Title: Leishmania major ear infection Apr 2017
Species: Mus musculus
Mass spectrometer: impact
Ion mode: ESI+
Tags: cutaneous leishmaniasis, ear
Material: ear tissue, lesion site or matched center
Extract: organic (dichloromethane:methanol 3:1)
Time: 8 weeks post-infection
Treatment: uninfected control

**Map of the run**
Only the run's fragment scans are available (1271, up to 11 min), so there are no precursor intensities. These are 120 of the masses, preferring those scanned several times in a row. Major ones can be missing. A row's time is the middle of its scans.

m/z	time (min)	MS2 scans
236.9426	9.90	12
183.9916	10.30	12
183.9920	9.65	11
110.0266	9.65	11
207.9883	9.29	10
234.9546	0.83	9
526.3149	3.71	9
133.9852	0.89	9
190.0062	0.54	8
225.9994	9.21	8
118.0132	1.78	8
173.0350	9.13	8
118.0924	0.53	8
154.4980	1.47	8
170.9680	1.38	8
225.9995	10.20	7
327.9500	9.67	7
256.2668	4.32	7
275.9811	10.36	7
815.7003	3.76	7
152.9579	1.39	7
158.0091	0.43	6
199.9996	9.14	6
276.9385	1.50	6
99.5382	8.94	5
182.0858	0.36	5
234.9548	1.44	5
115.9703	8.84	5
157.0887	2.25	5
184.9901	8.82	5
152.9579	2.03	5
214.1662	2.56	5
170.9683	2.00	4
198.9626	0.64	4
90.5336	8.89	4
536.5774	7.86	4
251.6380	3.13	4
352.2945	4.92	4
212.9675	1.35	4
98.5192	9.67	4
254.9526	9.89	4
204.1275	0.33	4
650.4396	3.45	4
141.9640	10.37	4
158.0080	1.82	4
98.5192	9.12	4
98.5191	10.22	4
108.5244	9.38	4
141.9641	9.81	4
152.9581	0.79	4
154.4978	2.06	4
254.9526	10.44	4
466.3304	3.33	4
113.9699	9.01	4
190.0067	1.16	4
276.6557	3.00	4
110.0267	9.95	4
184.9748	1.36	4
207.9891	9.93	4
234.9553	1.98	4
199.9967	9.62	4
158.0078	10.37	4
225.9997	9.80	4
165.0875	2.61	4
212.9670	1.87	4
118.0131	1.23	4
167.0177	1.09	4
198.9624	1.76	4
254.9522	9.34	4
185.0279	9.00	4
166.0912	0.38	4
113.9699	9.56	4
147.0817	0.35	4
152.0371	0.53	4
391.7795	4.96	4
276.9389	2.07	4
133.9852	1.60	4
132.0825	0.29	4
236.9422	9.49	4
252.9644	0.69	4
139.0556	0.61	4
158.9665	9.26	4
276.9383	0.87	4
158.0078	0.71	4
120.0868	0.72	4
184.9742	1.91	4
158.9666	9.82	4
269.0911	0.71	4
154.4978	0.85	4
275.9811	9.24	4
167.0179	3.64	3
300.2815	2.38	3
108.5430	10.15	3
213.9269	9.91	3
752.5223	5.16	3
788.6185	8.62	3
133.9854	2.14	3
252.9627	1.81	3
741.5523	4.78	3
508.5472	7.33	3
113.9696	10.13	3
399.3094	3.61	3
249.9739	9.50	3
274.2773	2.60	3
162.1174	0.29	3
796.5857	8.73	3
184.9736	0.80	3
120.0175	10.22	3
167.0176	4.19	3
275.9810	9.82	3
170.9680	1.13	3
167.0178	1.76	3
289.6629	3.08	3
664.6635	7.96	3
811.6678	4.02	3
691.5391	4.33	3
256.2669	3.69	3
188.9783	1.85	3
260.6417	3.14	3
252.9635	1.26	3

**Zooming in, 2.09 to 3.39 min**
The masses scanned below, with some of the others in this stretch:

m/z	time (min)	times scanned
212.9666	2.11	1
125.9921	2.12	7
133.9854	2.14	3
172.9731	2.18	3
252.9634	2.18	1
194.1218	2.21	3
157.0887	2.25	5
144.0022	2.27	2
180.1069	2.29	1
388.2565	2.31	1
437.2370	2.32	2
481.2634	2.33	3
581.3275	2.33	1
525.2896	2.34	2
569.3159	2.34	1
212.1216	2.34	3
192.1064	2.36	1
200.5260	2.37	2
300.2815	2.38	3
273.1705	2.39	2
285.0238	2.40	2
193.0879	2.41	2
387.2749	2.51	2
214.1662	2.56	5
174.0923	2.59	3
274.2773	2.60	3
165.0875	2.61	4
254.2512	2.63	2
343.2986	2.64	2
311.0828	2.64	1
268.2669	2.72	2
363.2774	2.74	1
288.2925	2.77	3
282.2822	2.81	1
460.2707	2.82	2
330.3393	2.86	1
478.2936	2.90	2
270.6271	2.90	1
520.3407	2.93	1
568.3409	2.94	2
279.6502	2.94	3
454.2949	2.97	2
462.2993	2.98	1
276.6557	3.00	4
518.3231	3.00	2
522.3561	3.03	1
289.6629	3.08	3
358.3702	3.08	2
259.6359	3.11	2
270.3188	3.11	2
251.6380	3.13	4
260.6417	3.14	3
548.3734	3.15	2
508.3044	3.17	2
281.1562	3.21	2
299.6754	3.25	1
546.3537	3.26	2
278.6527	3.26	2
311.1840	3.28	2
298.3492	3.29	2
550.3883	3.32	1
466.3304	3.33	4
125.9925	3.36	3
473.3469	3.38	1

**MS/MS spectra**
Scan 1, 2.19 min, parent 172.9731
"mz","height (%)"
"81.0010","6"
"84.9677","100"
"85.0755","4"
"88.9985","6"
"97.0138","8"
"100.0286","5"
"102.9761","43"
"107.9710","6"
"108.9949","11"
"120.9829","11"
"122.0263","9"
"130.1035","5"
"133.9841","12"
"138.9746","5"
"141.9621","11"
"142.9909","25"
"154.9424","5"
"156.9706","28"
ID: Reads as inorganic or metal-containing ion.

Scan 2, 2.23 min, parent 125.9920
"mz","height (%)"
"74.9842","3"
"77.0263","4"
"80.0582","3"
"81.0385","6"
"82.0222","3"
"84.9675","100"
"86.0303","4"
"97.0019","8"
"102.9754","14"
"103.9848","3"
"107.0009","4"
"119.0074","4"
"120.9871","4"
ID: Reads as inorganic or metal-containing ion.

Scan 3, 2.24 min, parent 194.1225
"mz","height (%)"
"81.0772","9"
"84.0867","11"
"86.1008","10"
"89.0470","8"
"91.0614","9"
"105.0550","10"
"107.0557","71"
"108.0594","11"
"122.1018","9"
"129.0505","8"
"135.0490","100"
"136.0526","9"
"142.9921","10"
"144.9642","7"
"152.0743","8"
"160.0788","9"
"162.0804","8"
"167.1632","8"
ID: Precursor loses C3H9N to 135.0490.

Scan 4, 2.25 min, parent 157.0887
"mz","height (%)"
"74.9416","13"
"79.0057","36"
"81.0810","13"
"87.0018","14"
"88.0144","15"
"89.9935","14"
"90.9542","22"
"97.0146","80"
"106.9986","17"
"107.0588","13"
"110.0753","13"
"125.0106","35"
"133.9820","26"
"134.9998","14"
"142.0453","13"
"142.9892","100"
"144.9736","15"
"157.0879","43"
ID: Unknown.

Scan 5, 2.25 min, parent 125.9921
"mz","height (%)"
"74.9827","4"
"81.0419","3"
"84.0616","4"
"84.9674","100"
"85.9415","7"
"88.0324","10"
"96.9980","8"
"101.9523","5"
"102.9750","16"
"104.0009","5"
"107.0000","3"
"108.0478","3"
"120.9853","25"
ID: Reads as inorganic or metal-containing ion.

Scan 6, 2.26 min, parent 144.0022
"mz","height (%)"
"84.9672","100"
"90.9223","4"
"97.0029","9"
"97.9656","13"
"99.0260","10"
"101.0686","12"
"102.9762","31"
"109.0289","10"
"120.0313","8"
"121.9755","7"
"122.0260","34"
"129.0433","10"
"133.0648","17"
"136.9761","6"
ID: Reads as inorganic or metal-containing ion. This scan alone may not settle the call.

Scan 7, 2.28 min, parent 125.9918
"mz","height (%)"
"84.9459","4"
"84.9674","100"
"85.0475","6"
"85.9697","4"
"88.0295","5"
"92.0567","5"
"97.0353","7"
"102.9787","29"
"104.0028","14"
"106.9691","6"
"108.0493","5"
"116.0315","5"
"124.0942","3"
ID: Reads as inorganic or metal-containing ion.

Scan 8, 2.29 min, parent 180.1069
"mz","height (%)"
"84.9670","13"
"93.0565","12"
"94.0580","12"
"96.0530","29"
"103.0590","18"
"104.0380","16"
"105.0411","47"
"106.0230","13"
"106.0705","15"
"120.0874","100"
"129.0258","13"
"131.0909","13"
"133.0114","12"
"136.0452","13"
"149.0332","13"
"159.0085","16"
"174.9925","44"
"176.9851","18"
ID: Precursor loses C2H4O2 to 120.0874.

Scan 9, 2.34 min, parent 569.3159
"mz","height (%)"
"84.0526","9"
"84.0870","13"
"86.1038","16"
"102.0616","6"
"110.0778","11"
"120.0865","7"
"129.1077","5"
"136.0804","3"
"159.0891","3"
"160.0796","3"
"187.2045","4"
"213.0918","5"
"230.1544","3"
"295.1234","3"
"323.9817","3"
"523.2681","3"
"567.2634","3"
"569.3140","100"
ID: Unknown.

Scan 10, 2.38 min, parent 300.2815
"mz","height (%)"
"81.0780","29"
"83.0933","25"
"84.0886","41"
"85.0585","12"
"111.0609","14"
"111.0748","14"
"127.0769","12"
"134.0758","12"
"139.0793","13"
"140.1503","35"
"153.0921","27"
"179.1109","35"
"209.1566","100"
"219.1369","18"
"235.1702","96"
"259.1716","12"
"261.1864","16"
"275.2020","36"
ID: Unknown.

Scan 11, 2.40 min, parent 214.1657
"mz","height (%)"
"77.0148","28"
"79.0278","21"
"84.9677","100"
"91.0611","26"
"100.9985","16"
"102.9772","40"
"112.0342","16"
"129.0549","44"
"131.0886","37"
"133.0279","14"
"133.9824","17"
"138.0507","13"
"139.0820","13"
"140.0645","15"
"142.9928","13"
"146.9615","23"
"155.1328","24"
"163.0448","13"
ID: No annotation.

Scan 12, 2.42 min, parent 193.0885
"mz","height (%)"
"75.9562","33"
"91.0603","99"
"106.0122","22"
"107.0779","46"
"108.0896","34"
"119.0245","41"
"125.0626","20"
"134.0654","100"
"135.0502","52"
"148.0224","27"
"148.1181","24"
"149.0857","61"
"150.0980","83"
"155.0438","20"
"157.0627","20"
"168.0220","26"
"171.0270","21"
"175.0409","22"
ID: No annotation.

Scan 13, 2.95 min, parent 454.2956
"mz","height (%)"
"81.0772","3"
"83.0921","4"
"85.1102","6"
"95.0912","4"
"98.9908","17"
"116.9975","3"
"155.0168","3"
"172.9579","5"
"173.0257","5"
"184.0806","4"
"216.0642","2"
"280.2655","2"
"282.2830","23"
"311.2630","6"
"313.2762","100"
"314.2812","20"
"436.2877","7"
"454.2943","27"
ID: Tentative: LPE 16:0 (C21H44NO7P, [M+H]+). Branching and the place of the chain on the backbone are not determined. Class: lysophosphatidylethanolamine.
Fragment ions: 216.0642: C5H15NO6P+; 282.2830: C18H36NO+; 313.2762: C19H37O3+; 436.2877: C21H43NO6P+ (loss of H2O); 454.2943: C21H45NO7P+ precursor

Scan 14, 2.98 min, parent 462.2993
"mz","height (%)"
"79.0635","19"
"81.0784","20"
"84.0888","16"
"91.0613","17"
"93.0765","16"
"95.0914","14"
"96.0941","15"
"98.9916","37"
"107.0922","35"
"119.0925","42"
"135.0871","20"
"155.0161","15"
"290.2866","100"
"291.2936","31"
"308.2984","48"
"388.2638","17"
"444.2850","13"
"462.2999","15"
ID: Best ion formula, uncertain: C23H45NO6P+. Another ion of the same compound would help confirm this.

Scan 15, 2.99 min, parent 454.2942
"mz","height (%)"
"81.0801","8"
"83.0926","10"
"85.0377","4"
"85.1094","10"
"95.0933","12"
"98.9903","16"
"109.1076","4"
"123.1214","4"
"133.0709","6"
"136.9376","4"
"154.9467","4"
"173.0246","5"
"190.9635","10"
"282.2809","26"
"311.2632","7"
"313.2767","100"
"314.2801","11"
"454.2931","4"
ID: LPE 16:0, C21H44NO7P, [M+H]+; lysophosphatidylethanolamine by its class-specific fragments. Branching and the place of the chain on the backbone are not determined.
Fragment ions: 282.2809: C18H36NO+; 313.2767: C19H37O3+; 454.2931: C21H45NO7P+ precursor

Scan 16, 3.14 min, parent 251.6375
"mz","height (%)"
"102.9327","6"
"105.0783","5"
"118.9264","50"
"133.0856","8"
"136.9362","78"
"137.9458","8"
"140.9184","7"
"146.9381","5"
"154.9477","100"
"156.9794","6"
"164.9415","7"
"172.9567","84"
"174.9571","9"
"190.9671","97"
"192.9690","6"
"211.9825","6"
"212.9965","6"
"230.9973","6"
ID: Reads as inorganic or metal-containing ion.

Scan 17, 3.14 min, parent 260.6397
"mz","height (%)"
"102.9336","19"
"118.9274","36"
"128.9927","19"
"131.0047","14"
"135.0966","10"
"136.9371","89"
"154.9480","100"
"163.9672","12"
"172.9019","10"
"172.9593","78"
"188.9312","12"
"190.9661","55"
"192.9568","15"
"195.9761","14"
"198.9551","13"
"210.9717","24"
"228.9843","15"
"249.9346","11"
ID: Reads as inorganic or metal-containing ion. This scan alone may not settle the call.

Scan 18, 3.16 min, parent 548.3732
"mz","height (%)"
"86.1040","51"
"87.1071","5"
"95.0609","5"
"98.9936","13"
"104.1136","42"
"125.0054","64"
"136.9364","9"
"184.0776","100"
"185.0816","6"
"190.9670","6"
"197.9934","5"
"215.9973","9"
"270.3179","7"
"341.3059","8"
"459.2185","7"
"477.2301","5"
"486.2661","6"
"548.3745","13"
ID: A weak lead: LPC 20:2, C28H54NO7P, [M+H]+. Much of the strong signal is not assigned to this ion.

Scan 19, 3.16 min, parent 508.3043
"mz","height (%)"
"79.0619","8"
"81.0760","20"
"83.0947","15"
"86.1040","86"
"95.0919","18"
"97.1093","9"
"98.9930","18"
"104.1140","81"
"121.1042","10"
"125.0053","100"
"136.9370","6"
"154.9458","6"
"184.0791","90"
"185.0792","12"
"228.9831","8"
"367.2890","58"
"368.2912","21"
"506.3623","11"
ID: The ion is C24H47NO8P+. Much of the strong signal is not assigned to this ion.

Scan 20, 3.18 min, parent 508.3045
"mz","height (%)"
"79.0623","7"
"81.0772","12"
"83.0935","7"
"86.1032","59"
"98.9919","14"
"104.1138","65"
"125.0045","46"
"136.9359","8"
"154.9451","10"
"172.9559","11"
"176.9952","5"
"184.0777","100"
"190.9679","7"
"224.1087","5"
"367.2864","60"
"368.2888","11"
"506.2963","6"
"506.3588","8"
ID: The ion is C24H47NO8P+. Likely class: Glycerophospholipids.
Fragment ions: 176.9952: C5H6O5P+; 184.0777: C12H10NO+; 224.1087: C15H14NO+; 367.2864: C22H39O4+

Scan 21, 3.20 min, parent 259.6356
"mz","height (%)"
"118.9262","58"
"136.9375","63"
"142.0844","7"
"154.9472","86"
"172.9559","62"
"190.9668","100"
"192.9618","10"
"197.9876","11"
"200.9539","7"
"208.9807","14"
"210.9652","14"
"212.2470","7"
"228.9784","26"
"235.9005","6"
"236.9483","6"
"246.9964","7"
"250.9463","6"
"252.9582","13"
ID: Reads as inorganic or metal-containing ion.

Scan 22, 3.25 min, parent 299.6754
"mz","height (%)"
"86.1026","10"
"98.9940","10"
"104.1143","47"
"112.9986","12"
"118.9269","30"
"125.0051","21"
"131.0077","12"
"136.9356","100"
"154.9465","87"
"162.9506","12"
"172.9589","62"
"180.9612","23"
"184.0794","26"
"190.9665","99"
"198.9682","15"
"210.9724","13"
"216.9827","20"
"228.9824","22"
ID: Reads as inorganic or metal-containing ion.

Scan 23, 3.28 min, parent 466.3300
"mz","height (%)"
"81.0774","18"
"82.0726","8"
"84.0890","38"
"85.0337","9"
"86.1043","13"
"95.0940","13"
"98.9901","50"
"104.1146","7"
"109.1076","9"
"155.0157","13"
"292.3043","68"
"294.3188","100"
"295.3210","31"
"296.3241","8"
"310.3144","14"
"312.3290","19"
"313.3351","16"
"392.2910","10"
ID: A weak lead: LPE O-18:1, C23H48NO6P, [M+H]+.

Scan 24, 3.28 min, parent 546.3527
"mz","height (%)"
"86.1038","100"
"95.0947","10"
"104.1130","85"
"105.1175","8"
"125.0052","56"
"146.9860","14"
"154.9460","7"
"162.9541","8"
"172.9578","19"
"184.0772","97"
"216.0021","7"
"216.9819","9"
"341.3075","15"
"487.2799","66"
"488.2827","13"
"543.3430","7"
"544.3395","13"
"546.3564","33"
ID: Best ion formula, uncertain: C26H54NNaO7P+.

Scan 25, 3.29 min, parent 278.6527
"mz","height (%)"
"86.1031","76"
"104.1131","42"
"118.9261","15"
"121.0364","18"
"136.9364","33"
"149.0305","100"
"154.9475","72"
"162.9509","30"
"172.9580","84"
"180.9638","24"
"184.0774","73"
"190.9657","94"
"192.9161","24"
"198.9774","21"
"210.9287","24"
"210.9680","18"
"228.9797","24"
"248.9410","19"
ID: Reads as inorganic or metal-containing ion. This scan alone may not settle the call.

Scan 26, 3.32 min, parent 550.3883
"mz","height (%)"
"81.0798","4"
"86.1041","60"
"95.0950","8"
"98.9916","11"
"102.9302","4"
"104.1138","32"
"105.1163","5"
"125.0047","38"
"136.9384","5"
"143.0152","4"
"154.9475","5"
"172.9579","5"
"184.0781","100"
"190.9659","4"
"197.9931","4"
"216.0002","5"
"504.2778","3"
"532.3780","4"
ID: A weak lead: LPC 20:1, C28H56NO7P, [M+H]+. Much of the strong signal is not assigned to this ion.

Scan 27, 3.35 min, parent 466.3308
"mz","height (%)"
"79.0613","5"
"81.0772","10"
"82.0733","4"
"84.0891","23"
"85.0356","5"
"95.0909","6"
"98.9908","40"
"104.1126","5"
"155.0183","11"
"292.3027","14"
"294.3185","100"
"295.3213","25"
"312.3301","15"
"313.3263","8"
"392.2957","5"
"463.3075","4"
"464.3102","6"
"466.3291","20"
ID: The ion is C23H49NO6P+. Likely class: Glycerophospholipids.
Fragment ions: 292.3027: C20H38N+; 294.3185: C20H40N+; 312.3301: C20H42NO+; 392.2957: C20H43NO4P+ (loss of C3H6O2); 466.3291: C23H49NO6P+ precursor

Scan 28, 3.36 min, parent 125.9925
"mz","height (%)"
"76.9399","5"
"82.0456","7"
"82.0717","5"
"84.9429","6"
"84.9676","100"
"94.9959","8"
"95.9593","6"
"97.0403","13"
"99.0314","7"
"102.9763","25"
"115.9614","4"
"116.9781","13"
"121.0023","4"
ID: Reads as inorganic or metal-containing ion. This scan alone may not settle the call.

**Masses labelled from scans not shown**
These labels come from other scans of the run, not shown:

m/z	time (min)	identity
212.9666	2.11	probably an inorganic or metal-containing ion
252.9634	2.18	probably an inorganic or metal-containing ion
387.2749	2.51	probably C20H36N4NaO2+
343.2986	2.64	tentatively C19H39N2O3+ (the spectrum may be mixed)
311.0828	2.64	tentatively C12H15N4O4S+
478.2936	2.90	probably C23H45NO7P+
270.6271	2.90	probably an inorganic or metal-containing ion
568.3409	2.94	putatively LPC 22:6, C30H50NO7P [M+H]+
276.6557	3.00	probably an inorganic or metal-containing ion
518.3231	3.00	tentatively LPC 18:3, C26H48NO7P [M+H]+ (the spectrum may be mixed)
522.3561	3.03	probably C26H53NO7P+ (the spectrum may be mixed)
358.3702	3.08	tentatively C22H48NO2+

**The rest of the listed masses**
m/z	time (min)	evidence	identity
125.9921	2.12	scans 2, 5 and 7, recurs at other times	probably an inorganic or metal-containing ion (perhaps background, or a peak's tail)
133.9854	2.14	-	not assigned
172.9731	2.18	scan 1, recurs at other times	probably an inorganic or metal-containing ion (perhaps background, or a peak's tail)
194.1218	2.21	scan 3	not assigned
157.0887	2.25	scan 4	not assigned
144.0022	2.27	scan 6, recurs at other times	probably an inorganic or metal-containing ion (perhaps background, or a peak's tail)
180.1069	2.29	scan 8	not assigned
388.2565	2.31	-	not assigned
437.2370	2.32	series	likely a PEG-type polymer or detergent, one of a series with steps of C2H4O
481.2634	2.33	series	likely a PEG-type polymer or detergent, one of a series with steps of C2H4O
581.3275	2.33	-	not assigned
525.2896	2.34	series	likely a PEG-type polymer or detergent, one of a series with steps of C2H4O
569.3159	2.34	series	likely a PEG-type polymer or detergent, one of a series with steps of C2H4O
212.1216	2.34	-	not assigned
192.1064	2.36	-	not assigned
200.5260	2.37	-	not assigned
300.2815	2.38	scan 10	not assigned
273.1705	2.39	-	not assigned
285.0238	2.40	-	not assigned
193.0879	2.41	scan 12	not assigned
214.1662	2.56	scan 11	not assigned
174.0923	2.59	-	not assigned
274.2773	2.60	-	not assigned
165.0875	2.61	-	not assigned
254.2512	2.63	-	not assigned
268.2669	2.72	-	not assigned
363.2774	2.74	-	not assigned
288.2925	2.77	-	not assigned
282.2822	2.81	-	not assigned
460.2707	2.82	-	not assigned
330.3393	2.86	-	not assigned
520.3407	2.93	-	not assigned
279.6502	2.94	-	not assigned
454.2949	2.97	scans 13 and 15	LPE 16:0, C21H44NO7P [M+H]+
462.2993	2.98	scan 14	tentatively C23H45NO6P+
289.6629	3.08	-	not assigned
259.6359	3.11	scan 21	probably an inorganic or metal-containing ion
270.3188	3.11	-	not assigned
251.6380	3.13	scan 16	probably an inorganic or metal-containing ion
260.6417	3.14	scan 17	probably an inorganic or metal-containing ion
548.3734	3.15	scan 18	tentatively LPC 20:2, C28H54NO7P [M+H]+ (the spectrum may be mixed)
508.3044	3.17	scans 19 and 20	probably C24H47NO8P+ (the spectrum may be mixed)
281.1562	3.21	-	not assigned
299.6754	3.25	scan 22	probably an inorganic or metal-containing ion
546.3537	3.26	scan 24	tentatively C26H54NNaO7P+
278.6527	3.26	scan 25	probably an inorganic or metal-containing ion
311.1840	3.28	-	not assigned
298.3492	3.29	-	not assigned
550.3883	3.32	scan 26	tentatively LPC 20:1, C28H56NO7P [M+H]+ (the spectrum may be mixed)
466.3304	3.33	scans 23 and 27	tentatively LPE O-18:1, C23H48NO6P [M+H]+
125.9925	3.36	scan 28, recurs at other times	probably an inorganic or metal-containing ion (perhaps background, or a peak's tail)
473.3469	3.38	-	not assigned